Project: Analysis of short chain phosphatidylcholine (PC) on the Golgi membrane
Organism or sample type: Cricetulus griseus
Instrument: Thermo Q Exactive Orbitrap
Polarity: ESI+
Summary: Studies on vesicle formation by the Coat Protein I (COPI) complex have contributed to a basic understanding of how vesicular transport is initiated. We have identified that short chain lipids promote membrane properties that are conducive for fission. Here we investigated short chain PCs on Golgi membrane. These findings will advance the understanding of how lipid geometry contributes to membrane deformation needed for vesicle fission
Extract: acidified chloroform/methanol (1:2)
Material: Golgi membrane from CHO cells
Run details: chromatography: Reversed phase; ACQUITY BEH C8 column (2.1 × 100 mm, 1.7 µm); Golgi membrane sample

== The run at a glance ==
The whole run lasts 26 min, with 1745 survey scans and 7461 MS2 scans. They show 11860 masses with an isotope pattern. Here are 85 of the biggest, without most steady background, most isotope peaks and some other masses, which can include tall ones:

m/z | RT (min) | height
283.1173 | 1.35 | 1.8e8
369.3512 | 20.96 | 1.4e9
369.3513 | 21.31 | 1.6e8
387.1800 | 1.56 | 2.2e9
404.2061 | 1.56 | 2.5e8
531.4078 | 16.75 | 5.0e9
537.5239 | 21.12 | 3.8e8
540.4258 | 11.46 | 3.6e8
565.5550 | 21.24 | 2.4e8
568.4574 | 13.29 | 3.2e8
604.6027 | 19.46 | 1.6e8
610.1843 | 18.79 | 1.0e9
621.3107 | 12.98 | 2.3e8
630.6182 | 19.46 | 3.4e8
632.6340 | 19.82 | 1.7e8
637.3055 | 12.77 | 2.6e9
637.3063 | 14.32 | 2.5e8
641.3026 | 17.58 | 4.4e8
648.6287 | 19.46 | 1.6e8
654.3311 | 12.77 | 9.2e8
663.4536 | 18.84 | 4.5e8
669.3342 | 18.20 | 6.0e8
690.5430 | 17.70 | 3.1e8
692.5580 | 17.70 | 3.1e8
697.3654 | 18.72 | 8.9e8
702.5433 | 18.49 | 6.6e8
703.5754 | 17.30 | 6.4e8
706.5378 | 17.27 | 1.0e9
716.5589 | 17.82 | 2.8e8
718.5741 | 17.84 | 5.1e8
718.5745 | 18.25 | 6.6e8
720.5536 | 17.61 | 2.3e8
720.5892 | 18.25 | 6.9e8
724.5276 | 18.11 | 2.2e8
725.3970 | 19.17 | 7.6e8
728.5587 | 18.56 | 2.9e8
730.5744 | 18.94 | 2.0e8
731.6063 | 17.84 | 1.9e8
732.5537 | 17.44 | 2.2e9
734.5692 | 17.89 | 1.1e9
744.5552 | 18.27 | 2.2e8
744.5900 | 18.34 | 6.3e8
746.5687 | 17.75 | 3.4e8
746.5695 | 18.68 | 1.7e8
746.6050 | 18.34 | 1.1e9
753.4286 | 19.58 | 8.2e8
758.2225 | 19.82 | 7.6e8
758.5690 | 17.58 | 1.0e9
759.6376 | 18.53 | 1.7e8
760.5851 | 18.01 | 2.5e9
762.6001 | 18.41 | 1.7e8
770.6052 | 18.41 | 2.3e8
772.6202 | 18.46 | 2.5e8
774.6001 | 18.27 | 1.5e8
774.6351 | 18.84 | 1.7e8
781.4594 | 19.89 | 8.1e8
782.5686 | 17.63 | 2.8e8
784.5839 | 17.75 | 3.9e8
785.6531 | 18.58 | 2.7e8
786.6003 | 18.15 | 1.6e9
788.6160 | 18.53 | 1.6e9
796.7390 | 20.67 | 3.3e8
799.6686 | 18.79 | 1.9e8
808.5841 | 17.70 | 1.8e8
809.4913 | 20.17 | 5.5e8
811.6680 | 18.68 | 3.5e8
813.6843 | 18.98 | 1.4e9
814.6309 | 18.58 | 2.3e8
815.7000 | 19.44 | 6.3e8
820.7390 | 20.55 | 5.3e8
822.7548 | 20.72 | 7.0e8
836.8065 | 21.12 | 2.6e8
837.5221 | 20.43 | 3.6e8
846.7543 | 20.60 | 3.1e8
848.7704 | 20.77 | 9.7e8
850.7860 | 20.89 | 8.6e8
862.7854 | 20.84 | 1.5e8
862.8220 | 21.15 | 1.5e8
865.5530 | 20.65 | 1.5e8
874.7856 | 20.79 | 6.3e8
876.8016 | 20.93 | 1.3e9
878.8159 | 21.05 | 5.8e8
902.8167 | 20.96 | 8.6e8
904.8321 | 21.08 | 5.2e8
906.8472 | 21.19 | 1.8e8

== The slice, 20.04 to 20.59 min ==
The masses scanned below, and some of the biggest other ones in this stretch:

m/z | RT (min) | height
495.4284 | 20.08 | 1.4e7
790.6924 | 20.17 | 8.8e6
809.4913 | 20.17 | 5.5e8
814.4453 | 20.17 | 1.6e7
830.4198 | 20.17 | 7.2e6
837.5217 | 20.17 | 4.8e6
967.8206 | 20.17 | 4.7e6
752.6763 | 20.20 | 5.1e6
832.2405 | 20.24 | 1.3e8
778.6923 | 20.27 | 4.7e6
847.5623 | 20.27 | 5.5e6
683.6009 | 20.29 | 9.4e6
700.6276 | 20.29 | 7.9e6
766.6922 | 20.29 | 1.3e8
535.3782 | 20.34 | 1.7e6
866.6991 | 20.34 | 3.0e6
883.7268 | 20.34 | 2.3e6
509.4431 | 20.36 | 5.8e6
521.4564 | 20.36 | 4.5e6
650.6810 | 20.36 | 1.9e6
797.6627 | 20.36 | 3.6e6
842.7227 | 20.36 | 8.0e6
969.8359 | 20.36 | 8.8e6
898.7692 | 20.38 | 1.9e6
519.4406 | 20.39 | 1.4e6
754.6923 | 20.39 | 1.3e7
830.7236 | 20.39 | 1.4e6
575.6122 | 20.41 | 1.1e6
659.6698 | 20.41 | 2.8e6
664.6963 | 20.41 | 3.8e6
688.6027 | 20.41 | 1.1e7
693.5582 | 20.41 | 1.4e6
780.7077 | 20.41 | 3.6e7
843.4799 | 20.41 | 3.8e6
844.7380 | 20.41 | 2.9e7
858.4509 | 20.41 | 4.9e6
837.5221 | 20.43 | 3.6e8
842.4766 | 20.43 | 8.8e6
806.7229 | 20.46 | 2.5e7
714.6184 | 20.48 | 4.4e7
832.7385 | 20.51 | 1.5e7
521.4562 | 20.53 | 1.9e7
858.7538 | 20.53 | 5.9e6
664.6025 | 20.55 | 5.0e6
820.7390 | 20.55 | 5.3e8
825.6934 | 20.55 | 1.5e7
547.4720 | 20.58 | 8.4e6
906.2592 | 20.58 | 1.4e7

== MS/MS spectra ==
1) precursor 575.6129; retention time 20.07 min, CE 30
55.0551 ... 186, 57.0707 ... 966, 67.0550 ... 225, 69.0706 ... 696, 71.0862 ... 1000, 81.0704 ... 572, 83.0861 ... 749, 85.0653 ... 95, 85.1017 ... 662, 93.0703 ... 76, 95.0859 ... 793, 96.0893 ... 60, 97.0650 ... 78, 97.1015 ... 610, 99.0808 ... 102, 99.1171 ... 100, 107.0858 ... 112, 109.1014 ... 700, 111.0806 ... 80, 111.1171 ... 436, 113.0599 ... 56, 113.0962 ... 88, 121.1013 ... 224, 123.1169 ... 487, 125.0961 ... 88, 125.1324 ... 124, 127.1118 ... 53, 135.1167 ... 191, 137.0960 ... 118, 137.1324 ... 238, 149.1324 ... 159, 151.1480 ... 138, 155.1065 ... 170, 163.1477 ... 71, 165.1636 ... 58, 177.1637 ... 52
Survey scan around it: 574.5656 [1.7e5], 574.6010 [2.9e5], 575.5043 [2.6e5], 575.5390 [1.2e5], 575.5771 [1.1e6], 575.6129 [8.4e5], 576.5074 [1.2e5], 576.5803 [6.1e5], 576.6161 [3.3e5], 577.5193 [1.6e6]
Ion formula probably C40H79O+. Estimated probability 0.81. The spectrum may be mixed.
Peak assignments:
- 55.0551 = C4H7+
- 57.0707 = C4H9+
- 67.0550 = C5H7+
- 69.0706 = C5H9+
- 71.0862 = C5H11+
- 81.0704 = C6H9+
- 83.0861 = C6H11+
- 85.0653 = C5H9O+
- 85.1017 = C6H13+
- 93.0703 = C7H9+
- 95.0859 = C7H11+
- 97.0650 = C6H9O+
- 97.1015 = C7H13+
- 99.0808 = C6H11O+
- 99.1171 = C7H15+
- 107.0858 = C8H11+
- 109.1014 = C8H13+
- 111.0806 = C7H11O+
- 111.1171 = C8H15+
- 113.0962 = C7H13O+
- 121.1013 = C9H13+
- 125.0961 = C8H13O+
- 125.1324 = C9H17+
- 127.1118 = C8H15O+
- 135.1167 = C10H15+
- 137.1324 = C10H17+
- 149.1324 = C11H17+
- 151.1480 = C11H19+
- 163.1477 = C12H19+
- 165.1636 = C12H21+
- 177.1637 = C13H21+

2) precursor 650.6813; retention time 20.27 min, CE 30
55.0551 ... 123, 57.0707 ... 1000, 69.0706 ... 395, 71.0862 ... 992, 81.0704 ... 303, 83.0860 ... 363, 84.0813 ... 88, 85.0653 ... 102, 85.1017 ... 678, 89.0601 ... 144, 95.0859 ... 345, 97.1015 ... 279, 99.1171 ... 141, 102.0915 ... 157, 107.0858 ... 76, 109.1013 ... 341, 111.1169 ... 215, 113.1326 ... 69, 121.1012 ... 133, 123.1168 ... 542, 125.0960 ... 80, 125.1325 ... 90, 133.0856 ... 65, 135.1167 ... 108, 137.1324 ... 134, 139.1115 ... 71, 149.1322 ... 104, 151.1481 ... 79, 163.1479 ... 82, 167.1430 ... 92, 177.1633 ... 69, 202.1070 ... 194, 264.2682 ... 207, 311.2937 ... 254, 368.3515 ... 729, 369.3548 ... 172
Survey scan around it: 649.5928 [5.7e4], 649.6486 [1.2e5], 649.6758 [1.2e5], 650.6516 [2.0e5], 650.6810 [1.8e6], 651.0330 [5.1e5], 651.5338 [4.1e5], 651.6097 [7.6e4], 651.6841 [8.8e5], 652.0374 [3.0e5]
Fragments with one fitting formula: 167.1430 C11H19O+, 163.1479 C12H19+, 151.1481 C11H19+, 149.1322 C11H17+, 137.1324 C10H17+, 135.1167 C10H15+, 125.1325 C9H17+, 125.0960 C8H13O+, 121.1012 C9H13+, 113.1326 C8H17+, 111.1169 C8H15+, 109.1013 C8H13+, 107.0858 C8H11+, 102.0915 C5H12NO+, 99.1171 C7H15+, 97.1015 C7H13+, 95.0859 C7H11+, 89.0601 C4H9O2+, 85.1017 C6H13+, 85.0653 C5H9O+, 84.0813 C5H10N+, 83.0860 C6H11+, 81.0704 C6H9+, 71.0862 C5H11+, 69.0706 C5H9+.

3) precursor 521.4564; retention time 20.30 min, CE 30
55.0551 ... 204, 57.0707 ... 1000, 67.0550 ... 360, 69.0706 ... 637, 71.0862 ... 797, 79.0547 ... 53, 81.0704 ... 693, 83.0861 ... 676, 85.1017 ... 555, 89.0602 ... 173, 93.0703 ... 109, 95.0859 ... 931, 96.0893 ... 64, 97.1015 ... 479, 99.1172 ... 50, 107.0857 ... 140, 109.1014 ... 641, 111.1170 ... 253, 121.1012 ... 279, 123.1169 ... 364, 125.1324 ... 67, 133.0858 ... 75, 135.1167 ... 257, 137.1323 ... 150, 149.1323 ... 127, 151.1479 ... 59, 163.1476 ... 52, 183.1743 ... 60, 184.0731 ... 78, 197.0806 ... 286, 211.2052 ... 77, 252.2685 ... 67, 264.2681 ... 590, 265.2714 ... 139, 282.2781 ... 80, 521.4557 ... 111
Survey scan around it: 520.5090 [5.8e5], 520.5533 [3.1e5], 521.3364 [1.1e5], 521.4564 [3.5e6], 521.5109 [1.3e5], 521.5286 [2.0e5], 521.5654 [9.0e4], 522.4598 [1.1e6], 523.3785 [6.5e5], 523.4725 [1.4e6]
Likely formula C33H62O5 ([M+H-H2O]+, ion C33H61O4+). Estimated probability 0.91. Class: Glycerolipids.
Peak assignments:
- 55.0551 = C4H7+
- 57.0707 = C4H9+
- 67.0550 = C5H7+
- 69.0706 = C5H9+
- 71.0862 = C5H11+
- 79.0547 = C6H7+
- 81.0704 = C6H9+
- 83.0861 = C6H11+
- 85.1017 = C6H13+
- 93.0703 = C7H9+
- 95.0859 = C7H11+
- 97.1015 = C7H13+
- 99.1172 = C7H15+
- 107.0857 = C8H11+
- 109.1014 = C8H13+
- 111.1170 = C8H15+
- 121.1012 = C9H13+
- 125.1324 = C9H17+
- 135.1167 = C10H15+
- 137.1323 = C10H17+
- 149.1323 = C11H17+
- 151.1479 = C11H19+
- 163.1476 = C12H19+
- 183.1743 = C12H23O+
- 197.0806 = C10H13O4+
- 211.2052 = C14H27O+
- 521.4557 = precursor

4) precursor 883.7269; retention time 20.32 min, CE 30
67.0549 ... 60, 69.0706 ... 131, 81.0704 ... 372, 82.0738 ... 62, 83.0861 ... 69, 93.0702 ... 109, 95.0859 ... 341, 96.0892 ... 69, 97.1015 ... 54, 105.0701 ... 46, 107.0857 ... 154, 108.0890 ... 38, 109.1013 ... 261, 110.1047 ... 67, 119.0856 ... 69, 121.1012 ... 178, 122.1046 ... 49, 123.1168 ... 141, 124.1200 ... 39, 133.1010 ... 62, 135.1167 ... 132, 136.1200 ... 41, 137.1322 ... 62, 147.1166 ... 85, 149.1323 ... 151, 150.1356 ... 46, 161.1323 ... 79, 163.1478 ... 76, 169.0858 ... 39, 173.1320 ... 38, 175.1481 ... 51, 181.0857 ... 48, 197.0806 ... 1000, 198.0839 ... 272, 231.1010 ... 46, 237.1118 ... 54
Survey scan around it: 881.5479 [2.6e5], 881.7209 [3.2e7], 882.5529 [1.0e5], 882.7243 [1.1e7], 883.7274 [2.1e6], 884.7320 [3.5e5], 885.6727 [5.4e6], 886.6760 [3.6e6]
Fragments with one fitting formula: 163.1478 C12H19+, 161.1323 C12H17+, 149.1323 C11H17+, 147.1166 C11H15+, 137.1322 C10H17+, 135.1167 C10H15+, 133.1010 C10H13+, 121.1012 C9H13+, 119.0856 C9H11+, 109.1013 C8H13+, 107.0857 C8H11+, 97.1015 C7H13+, 95.0859 C7H11+, 93.0702 C7H9+, 83.0861 C6H11+, 81.0704 C6H9+, 69.0706 C5H9+, 67.0549 C5H7+.

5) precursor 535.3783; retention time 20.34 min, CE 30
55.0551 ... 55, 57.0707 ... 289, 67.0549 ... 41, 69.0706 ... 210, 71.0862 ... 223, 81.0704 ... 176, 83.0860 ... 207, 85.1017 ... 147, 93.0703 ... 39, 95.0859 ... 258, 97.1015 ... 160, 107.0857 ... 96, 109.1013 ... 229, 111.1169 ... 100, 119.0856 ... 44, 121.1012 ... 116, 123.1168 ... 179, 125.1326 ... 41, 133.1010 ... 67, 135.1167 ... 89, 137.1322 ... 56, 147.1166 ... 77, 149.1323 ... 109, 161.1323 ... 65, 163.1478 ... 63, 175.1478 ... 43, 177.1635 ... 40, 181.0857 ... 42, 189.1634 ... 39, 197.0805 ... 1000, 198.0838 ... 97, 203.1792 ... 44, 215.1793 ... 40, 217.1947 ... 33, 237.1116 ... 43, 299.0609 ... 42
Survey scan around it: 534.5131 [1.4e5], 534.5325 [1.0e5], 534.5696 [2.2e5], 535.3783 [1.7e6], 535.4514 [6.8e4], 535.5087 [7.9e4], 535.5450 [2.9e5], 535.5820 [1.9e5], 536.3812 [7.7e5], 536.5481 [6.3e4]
Ion formula probably C35H51O4+. Estimated probability 0.69.
Peak assignments:
- 55.0551 = C4H7+
- 57.0707 = C4H9+
- 67.0549 = C5H7+
- 69.0706 = C5H9+
- 71.0862 = C5H11+
- 81.0704 = C6H9+
- 83.0860 = C6H11+
- 85.1017 = C6H13+
- 95.0859 = C7H11+
- 97.1015 = C7H13+
- 107.0857 = C8H11+
- 109.1013 = C8H13+
- 111.1169 = C8H15+
- 119.0856 = C9H11+
- 121.1012 = C9H13+
- 125.1326 = C9H17+
- 133.1010 = C10H13+
- 135.1167 = C10H15+
- 137.1322 = C10H17+
- 147.1166 = C11H15+
- 149.1323 = C11H17+
- 161.1323 = C12H17+
- 163.1478 = C12H19+
- 175.1478 = C13H19+
- 177.1635 = C13H21+
- 181.0857 = C10H13O3+
- 197.0805 = C10H13O4+
- 203.1792 = C15H23+
- 215.1793 = C16H23+
- 237.1116 = C13H17O4+

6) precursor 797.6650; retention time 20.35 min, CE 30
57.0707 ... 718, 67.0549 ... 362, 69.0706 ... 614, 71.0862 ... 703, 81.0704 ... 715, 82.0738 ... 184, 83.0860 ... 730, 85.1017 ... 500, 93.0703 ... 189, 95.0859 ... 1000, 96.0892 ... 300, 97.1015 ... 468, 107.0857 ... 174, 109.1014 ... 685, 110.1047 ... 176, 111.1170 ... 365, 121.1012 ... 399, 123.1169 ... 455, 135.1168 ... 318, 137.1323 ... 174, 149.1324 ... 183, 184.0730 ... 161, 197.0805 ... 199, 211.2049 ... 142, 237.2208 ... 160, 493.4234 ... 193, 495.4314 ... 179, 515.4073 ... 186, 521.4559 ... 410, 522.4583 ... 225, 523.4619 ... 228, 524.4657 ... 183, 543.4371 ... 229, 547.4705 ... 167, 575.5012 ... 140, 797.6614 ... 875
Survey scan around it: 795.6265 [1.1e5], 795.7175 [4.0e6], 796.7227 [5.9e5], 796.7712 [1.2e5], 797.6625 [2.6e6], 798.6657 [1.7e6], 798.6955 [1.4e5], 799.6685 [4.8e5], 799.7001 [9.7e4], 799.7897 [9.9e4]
Likely formula C49H90O6 ([M+Na]+, ion C49H90NaO6+). Estimated probability 0.89. Class: Glycerolipids.
Peak assignments:
- 57.0707 = C4H9+
- 67.0549 = C5H7+
- 69.0706 = C5H9+
- 71.0862 = C5H11+
- 81.0704 = C6H9+
- 83.0860 = C6H11+
- 85.1017 = C6H13+
- 93.0703 = C7H9+
- 95.0859 = C7H11+
- 97.1015 = C7H13+
- 107.0857 = C8H11+
- 109.1014 = C8H13+
- 111.1170 = C8H15+
- 121.1012 = C9H13+
- 135.1168 = C10H15+
- 137.1323 = C10H17+
- 149.1324 = C11H17+
- 197.0805 = C10H13O4+
- 237.2208 = C16H29O+
- 493.4234 = C29H58NaO4+
- 515.4073 = C31H56NaO4+
- 547.4705 = C33H64NaO4+
- 575.5012 = C35H68NaO4+
- 797.6614 = precursor

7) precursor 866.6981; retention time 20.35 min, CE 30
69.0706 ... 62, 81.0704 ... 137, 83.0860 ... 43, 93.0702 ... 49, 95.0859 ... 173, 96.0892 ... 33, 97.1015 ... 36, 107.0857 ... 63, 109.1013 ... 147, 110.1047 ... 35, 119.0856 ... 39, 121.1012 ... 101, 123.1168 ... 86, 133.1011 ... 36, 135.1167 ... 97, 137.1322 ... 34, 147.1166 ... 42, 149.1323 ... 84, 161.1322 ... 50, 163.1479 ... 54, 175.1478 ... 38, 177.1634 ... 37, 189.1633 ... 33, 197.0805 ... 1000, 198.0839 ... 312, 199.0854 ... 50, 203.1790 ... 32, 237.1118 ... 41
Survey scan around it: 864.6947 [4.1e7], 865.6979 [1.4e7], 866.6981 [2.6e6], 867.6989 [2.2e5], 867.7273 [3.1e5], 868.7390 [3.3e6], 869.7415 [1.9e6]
Fragments with one fitting formula: 163.1479 C12H19+, 149.1323 C11H17+, 135.1167 C10H15+, 121.1012 C9H13+, 109.1013 C8H13+, 107.0857 C8H11+, 95.0859 C7H11+, 81.0704 C6H9+, 69.0706 C5H9+.

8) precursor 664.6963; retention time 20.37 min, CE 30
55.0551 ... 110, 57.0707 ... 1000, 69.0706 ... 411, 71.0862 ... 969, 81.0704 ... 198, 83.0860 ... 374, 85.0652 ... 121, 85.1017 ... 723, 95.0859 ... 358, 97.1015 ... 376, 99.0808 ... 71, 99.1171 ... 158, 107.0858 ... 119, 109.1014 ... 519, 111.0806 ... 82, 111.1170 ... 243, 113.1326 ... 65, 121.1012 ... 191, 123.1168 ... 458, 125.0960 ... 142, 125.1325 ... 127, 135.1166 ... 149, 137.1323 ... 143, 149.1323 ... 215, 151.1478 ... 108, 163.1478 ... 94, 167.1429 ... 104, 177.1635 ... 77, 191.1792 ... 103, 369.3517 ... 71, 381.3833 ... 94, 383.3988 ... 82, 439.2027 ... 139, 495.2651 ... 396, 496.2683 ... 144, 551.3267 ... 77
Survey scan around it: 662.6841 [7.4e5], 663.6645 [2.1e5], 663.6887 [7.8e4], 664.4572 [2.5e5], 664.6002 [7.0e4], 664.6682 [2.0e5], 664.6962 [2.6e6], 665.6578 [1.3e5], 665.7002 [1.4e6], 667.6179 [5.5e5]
Ion formula probably C44H90NO2+. Estimated probability 0.58.
Peak assignments:
- 55.0551 = C4H7+
- 57.0707 = C4H9+
- 69.0706 = C5H9+
- 71.0862 = C5H11+
- 81.0704 = C6H9+
- 83.0860 = C6H11+
- 85.0652 = C5H9O+
- 85.1017 = C6H13+
- 95.0859 = C7H11+
- 97.1015 = C7H13+
- 99.0808 = C6H11O+
- 99.1171 = C7H15+
- 107.0858 = C8H11+
- 109.1014 = C8H13+
- 111.0806 = C7H11O+
- 111.1170 = C8H15+
- 113.1326 = C8H17+
- 121.1012 = C9H13+
- 125.0960 = C8H13O+
- 125.1325 = C9H17+
- 135.1166 = C10H15+
- 137.1323 = C10H17+
- 149.1323 = C11H17+
- 151.1478 = C11H19+
- 163.1478 = C12H19+
- 167.1429 = C11H19O+
- 177.1635 = C13H21+
- 191.1792 = C14H23+
Structure candidates for C44H86O2 [M+NH4]+, most likely first:
- 19-methylhenicosyl docos-13-enoate, CCCCCCCCC=CCCCCCCCCCCCC(=O)OCCCCCCCCCCCCCCCCCCC(C)CC (0.07)
- 27-methylnonacosyl (Z)-tetradec-9-enoate, CCCCC=CCCCCCCCC(=O)OCCCCCCCCCCCCCCCCCCCCCCCCCCC(C)CC (0.06)
- docosyl (Z)-docos-13-enoate, CCCCCCCCC=CCCCCCCCCCCCC(=O)OCCCCCCCCCCCCCCCCCCCCCC (0.05)
- [(Z)-docos-13-enyl] docosanoate, CCCCCCCCC=CCCCCCCCCCCCCOC(=O)CCCCCCCCCCCCCCCCCCCCC (0.04)
- 17-methylnonadecyl tetracos-15-enoate, CCCCCCCCC=CCCCCCCCCCCCCCC(=O)OCCCCCCCCCCCCCCCCC(C)CC (0.04)
- something else (0.74)

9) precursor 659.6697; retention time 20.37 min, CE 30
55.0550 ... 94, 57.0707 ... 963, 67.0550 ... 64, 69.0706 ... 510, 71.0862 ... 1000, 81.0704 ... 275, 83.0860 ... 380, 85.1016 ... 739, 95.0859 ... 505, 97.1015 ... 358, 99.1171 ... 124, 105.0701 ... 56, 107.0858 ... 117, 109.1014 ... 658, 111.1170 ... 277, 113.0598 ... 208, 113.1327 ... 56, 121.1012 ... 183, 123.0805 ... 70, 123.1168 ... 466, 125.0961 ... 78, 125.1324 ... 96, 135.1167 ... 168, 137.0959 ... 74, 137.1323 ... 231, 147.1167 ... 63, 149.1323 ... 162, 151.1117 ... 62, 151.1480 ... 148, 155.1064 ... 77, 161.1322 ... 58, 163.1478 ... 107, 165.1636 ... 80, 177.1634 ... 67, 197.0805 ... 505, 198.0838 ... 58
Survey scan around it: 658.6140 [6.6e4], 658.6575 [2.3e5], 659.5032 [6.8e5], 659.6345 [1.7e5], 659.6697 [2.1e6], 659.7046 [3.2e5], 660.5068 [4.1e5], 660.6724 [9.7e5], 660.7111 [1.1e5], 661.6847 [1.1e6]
Fragments with one fitting formula: 165.1636 C12H21+, 163.1478 C12H19+, 161.1322 C12H17+, 151.1480 C11H19+, 151.1117 C10H15O+, 149.1323 C11H17+, 147.1167 C11H15+, 137.1323 C10H17+, 135.1167 C10H15+, 125.1324 C9H17+, 125.0961 C8H13O+, 123.0805 C8H11O+, 121.1012 C9H13+, 113.1327 C8H17+, 113.0598 C6H9O2+, 111.1170 C8H15+, 109.1014 C8H13+, 107.0858 C8H11+, 105.0701 C8H9+, 99.1171 C7H15+, 97.1015 C7H13+, 95.0859 C7H11+, 85.1016 C6H13+, 83.0860 C6H11+, 81.0704 C6H9+, 71.0862 C5H11+, 69.0706 C5H9+.

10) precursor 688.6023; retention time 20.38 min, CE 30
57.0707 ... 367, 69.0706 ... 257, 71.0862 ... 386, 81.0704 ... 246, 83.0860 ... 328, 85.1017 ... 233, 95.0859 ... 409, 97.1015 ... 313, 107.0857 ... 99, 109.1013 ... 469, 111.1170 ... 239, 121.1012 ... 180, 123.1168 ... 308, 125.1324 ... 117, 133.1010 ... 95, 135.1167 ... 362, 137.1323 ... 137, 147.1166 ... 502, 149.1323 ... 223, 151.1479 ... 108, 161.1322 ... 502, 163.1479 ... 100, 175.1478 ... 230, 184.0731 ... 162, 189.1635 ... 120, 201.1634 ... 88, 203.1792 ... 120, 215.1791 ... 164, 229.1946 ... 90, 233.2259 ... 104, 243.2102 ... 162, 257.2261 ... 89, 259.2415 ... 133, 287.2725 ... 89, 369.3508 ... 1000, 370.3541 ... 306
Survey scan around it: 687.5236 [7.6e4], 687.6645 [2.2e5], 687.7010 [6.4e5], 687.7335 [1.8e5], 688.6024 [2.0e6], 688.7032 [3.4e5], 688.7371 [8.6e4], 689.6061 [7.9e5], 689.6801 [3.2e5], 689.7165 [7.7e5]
[M+NH4]+ of CE 20:5, C47H74O2 (rule-based lipid annotation).
Peak assignments:
- 57.0707 = C4H9+
- 69.0706 = C5H9+
- 71.0862 = C5H11+
- 81.0704 = C6H9+
- 83.0860 = C6H11+
- 85.1017 = C6H13+
- 95.0859 = C7H11+
- 97.1015 = C7H13+
- 107.0857 = C8H11+
- 109.1013 = C8H13+
- 111.1170 = C8H15+
- 121.1012 = C9H13+
- 125.1324 = C9H17+
- 133.1010 = C10H13+
- 135.1167 = C10H15+
- 137.1323 = C10H17+
- 147.1166 = C11H15+
- 149.1323 = C11H17+
- 151.1479 = C11H19+
- 161.1322 = C12H17+
- 163.1479 = C12H19+
- 175.1478 = C13H19+
- 189.1635 = C14H21+
- 201.1634 = C15H21+
- 203.1792 = C15H23+
- 215.1791 = C16H23+
- 229.1946 = C17H25+
- 233.2259 = C17H29+
- 243.2102 = C18H27+
- 257.2261 = C19H29+
- 259.2415 = C19H31+

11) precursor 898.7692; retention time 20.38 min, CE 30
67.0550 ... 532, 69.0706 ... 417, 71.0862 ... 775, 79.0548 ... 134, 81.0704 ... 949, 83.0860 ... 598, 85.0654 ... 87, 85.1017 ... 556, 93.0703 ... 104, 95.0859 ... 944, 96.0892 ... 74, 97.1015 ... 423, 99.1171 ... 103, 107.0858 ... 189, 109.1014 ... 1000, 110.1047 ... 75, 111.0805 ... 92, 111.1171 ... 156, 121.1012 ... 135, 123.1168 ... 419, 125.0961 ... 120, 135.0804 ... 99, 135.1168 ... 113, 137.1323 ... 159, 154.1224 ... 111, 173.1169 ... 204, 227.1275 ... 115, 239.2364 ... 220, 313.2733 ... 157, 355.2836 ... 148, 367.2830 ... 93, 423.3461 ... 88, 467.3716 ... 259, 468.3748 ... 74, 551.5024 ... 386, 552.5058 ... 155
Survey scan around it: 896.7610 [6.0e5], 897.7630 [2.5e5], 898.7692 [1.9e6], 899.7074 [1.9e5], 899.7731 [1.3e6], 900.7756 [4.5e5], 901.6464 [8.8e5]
Likely formula C53H100O9 ([M+NH4]+, ion C53H104NO9+). Estimated probability 0.82.
Peak assignments:
- 67.0550 = C5H7+
- 69.0706 = C5H9+
- 71.0862 = C5H11+
- 79.0548 = C6H7+
- 81.0704 = C6H9+
- 83.0860 = C6H11+
- 85.0654 = C5H9O+
- 85.1017 = C6H13+
- 93.0703 = C7H9+
- 95.0859 = C7H11+
- 97.1015 = C7H13+
- 99.1171 = C7H15+
- 107.0858 = C8H11+
- 109.1014 = C8H13+
- 111.0805 = C7H11O+
- 111.1171 = C8H15+
- 121.1012 = C9H13+
- 125.0961 = C8H13O+
- 135.0804 = C9H11O+
- 135.1168 = C10H15+
- 137.1323 = C10H17+
- 154.1224 = C9H16NO+
- 173.1169 = C9H17O3+
- 227.1275 = C12H19O4+
- 313.2733 = C19H37O3+
- 355.2836 = C21H39O4+
- 423.3461 = C26H47O4+
- 551.5024 = C35H67O4+

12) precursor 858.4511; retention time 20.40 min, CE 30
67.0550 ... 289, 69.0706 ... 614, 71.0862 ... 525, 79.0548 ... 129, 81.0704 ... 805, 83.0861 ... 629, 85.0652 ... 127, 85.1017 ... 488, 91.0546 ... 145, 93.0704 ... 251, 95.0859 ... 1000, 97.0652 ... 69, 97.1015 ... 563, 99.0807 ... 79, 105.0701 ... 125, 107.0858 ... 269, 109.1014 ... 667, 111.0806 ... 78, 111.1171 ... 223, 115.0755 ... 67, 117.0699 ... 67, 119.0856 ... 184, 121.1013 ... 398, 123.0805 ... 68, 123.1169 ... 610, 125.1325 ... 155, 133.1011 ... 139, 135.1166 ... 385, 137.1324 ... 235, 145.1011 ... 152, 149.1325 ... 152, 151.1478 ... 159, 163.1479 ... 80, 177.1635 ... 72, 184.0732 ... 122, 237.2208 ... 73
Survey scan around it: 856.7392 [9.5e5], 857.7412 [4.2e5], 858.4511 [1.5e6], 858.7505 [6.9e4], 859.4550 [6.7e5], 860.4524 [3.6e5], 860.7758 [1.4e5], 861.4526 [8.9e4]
Fragments with one fitting formula: 163.1479 C12H19+, 151.1478 C11H19+, 149.1325 C11H17+, 145.1011 C11H13+, 137.1324 C10H17+, 135.1166 C10H15+, 133.1011 C10H13+, 125.1325 C9H17+, 123.0805 C8H11O+, 121.1013 C9H13+, 119.0856 C9H11+, 117.0699 C9H9+, 115.0755 C6H11O2+, 111.1171 C8H15+, 111.0806 C7H11O+, 109.1014 C8H13+, 107.0858 C8H11+, 105.0701 C8H9+, 99.0807 C6H11O+, 97.1015 C7H13+, 97.0652 C6H9O+, 95.0859 C7H11+, 93.0704 C7H9+, 91.0546 C7H7+, 85.1017 C6H13+, 85.0652 C5H9O+, 83.0861 C6H11+, 81.0704 C6H9+, 79.0548 C6H7+, 71.0862 C5H11+, 69.0706 C5H9+.

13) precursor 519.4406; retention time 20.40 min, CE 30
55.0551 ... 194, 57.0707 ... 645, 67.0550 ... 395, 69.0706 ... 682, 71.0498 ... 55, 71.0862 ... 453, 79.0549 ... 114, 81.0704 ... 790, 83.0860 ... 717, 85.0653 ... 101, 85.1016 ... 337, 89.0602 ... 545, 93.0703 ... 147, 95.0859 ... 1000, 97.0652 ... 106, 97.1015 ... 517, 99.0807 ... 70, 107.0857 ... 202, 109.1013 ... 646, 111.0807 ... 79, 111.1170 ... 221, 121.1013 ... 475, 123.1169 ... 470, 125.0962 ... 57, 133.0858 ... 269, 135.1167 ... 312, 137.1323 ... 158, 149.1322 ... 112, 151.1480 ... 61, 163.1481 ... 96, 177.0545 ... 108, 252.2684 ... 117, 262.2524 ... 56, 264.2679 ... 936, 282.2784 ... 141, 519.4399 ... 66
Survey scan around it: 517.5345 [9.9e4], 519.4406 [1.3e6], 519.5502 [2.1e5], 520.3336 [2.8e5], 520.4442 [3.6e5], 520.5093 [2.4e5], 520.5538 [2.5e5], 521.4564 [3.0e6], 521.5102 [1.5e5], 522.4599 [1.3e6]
Fragments with one fitting formula: 163.1481 C12H19+, 151.1480 C11H19+, 149.1322 C11H17+, 137.1323 C10H17+, 135.1167 C10H15+, 125.0962 C8H13O+, 121.1013 C9H13+, 111.1170 C8H15+, 111.0807 C7H11O+, 109.1013 C8H13+, 107.0857 C8H11+, 99.0807 C6H11O+, 97.1015 C7H13+, 97.0652 C6H9O+, 95.0859 C7H11+, 93.0703 C7H9+, 89.0602 C4H9O2+, 85.1016 C6H13+, 85.0653 C5H9O+, 83.0860 C6H11+, 81.0704 C6H9+, 79.0549 C6H7+, 71.0862 C5H11+, 71.0498 C4H7O+, 69.0706 C5H9+, 67.0550 C5H7+.

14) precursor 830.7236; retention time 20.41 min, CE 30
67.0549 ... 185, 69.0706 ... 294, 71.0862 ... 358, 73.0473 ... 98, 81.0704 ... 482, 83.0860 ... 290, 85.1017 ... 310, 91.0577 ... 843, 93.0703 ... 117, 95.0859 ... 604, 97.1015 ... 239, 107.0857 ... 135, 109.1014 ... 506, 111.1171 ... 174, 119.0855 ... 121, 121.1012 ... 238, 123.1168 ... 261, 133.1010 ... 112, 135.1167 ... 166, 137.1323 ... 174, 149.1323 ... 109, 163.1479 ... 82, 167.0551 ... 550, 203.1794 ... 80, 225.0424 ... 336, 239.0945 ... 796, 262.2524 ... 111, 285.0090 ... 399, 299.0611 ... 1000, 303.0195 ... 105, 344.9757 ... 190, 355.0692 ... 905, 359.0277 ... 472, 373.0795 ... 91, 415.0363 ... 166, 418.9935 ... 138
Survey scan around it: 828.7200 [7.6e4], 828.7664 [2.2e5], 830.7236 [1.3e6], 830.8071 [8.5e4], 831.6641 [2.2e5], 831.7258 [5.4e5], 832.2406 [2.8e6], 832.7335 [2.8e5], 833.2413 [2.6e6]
Ion formula probably C52H96NO6+. This spectrum alone may not be enough to confirm it. Estimated probability 0.70.
Peak assignments:
- 67.0549 = C5H7+
- 69.0706 = C5H9+
- 71.0862 = C5H11+
- 81.0704 = C6H9+
- 83.0860 = C6H11+
- 85.1017 = C6H13+
- 93.0703 = C7H9+
- 95.0859 = C7H11+
- 97.1015 = C7H13+
- 107.0857 = C8H11+
- 109.1014 = C8H13+
- 111.1171 = C8H15+
- 119.0855 = C9H11+
- 121.1012 = C9H13+
- 133.1010 = C10H13+
- 135.1167 = C10H15+
- 137.1323 = C10H17+
- 149.1323 = C11H17+
- 163.1479 = C12H19+
- 167.0551 = C5H11O6+
- 203.1794 = C15H23+
- 239.0945 = C15H13NO2+•

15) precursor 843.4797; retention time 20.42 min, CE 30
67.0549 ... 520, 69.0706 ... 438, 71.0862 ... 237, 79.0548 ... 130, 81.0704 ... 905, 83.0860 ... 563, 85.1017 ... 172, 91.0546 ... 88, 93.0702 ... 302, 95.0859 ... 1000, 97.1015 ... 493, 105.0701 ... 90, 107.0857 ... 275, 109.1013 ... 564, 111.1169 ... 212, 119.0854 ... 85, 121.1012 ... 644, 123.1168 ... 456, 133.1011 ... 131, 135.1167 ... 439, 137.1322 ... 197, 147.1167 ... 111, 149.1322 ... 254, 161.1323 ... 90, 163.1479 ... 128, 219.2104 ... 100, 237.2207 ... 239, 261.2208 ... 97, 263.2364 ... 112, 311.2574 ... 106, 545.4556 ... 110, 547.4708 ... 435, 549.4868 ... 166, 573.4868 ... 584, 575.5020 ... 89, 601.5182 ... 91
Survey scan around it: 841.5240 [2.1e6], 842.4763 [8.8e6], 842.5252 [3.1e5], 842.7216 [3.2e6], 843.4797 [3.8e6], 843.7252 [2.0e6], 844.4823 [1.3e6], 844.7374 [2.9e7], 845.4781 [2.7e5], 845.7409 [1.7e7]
Fragments with one fitting formula: 163.1479 C12H19+, 161.1323 C12H17+, 149.1322 C11H17+, 147.1167 C11H15+, 137.1322 C10H17+, 135.1167 C10H15+, 133.1011 C10H13+, 121.1012 C9H13+, 119.0854 C9H11+, 111.1169 C8H15+, 109.1013 C8H13+, 107.0857 C8H11+, 105.0701 C8H9+, 97.1015 C7H13+, 95.0859 C7H11+, 93.0702 C7H9+, 91.0546 C7H7+, 85.1017 C6H13+, 83.0860 C6H11+, 81.0704 C6H9+, 79.0548 C6H7+, 71.0862 C5H11+, 69.0706 C5H9+, 67.0549 C5H7+. The spectrum may be mixed.

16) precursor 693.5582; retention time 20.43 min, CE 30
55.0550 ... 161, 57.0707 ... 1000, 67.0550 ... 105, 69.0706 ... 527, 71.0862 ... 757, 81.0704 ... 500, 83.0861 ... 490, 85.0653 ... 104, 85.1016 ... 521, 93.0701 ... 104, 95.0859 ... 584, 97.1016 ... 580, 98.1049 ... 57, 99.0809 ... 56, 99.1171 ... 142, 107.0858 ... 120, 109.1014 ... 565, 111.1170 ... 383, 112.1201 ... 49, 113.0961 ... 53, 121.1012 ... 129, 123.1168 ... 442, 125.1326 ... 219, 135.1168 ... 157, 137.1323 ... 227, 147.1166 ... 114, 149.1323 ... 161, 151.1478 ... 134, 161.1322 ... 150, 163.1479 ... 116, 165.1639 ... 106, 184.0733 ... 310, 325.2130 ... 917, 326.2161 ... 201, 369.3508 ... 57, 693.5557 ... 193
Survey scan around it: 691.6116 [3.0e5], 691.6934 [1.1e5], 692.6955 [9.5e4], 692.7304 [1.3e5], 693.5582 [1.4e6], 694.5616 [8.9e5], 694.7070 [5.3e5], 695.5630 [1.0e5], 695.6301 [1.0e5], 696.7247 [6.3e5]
Comes out with scan 10, and together they fit one molecule, C47H74O2, as [M+NH4]+ there and [M+Na]+ here. Without that clue: Fragments with one fitting formula: 165.1639 C12H21+, 163.1479 C12H19+, 161.1322 C12H17+, 151.1478 C11H19+, 149.1323 C11H17+, 147.1166 C11H15+, 137.1323 C10H17+, 135.1168 C10H15+, 125.1326 C9H17+, 121.1012 C9H13+, 113.0961 C7H13O+, 111.1170 C8H15+, 109.1014 C8H13+, 107.0858 C8H11+, 99.1171 C7H15+, 99.0809 C6H11O+, 97.1016 C7H13+, 95.0859 C7H11+, 93.0701 C7H9+, 85.1016 C6H13+, 85.0653 C5H9O+, 83.0861 C6H11+, 81.0704 C6H9+, 71.0862 C5H11+, 69.0706 C5H9+, 67.0550 C5H7+.

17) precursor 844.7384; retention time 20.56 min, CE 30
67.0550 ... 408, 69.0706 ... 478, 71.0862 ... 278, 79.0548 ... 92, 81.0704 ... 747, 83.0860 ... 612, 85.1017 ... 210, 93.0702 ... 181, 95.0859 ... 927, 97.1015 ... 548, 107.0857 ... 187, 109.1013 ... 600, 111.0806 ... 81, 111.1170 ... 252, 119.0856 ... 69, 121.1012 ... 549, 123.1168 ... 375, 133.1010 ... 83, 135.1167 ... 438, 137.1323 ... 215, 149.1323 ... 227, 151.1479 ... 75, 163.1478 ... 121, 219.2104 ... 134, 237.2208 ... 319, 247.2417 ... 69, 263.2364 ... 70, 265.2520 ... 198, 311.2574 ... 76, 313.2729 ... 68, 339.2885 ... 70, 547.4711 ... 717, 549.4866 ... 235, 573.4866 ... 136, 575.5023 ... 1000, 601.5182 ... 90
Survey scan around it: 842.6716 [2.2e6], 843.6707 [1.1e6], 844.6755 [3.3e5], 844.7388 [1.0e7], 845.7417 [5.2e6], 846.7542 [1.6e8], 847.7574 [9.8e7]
[M+NH4]+ of TG 50:4, C53H94O6 (rule-based lipid annotation). Sum composition; the individual chains are not resolved.
Peak assignments:
- 67.0550 = C5H7+
- 69.0706 = C5H9+
- 71.0862 = C5H11+
- 79.0548 = C6H7+
- 81.0704 = C6H9+
- 83.0860 = C6H11+
- 85.1017 = C6H13+
- 93.0702 = C7H9+
- 95.0859 = C7H11+
- 97.1015 = C7H13+
- 107.0857 = C8H11+
- 109.1013 = C8H13+
- 111.0806 = C7H11O+
- 111.1170 = C8H15+
- 119.0856 = C9H11+
- 121.1012 = C9H13+
- 133.1010 = C10H13+
- 135.1167 = C10H15+
- 137.1323 = C10H17+
- 149.1323 = C11H17+
- 151.1479 = C11H19+
- 163.1478 = C12H19+
- 219.2104 = C16H27+
- 237.2208 = C16H29O+
- 247.2417 = C18H31+
- 547.4711 = C35H63O4+
- 575.5023 = C37H67O4+
- 601.5182 = C39H69O4+

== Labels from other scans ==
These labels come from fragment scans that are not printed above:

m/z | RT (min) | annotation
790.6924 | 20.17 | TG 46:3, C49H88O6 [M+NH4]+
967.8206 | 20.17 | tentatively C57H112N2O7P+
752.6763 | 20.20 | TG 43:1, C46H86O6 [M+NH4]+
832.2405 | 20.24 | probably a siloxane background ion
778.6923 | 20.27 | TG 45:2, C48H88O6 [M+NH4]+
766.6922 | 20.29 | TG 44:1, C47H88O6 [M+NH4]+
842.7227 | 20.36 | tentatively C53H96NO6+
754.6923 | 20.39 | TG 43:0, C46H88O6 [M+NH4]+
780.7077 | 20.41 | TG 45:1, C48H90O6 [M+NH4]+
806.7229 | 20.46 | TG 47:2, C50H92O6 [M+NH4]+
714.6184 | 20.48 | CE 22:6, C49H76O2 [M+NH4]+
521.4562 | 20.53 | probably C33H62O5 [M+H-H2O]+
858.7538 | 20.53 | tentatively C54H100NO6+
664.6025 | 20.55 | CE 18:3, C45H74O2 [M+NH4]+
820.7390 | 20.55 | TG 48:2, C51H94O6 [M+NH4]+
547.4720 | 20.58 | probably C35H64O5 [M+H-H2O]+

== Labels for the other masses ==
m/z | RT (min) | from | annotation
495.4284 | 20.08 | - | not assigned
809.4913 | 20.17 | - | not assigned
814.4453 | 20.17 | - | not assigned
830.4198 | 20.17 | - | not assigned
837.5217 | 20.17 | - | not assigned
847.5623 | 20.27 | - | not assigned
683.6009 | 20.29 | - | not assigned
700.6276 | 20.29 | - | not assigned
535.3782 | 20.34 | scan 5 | tentatively C35H51O4+
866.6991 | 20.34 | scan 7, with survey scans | probably an isotope peak of 863.6914
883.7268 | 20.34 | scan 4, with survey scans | probably an isotope peak of 880.7176
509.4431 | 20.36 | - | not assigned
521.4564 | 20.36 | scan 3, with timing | C33H61O4+, probably an in-source fragment of the molecule that gives 797.6627 (C49H90O6)
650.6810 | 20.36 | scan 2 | not assigned
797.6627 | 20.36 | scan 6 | probably C49H90O6 [M+Na]+
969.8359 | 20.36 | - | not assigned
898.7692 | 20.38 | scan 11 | probably C53H100O9 [M+NH4]+
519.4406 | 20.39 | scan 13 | not assigned
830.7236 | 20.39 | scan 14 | tentatively C52H96NO6+
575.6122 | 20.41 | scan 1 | tentatively C40H79O+ (the spectrum may be mixed)
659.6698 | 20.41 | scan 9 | not assigned
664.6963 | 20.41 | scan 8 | tentatively C44H90NO2+
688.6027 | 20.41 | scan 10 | CE 20:5, C47H74O2 [M+NH4]+
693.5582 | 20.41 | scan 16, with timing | probably [M+Na]+ of the molecule that gives 688.6027 (CE 20:5)
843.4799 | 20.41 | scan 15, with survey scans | probably an isotope peak of 842.4766
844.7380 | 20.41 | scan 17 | TG 50:4, C53H94O6 [M+NH4]+
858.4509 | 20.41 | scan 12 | not assigned
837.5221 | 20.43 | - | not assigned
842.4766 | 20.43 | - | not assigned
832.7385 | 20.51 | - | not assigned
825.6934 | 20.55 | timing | probably [M+Na]+ of the molecule that gives 820.7390 (TG 48:2)
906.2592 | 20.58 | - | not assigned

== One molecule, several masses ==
- At 20.36 min, 2 masses probably come from one molecule, C49H90O6: 797.6627 [M+Na]+ and 521.4564 fragment.
- At 20.41 min, 2 masses probably come from one molecule, CE 20:5 (C47H74O2): 688.6027 [M+NH4]+ and 693.5582 [M+Na]+.
- At 20.55 min, 2 masses probably come from one molecule, TG 48:2 (C51H94O6): 820.7390 [M+NH4]+ and 825.6934 [M+Na]+.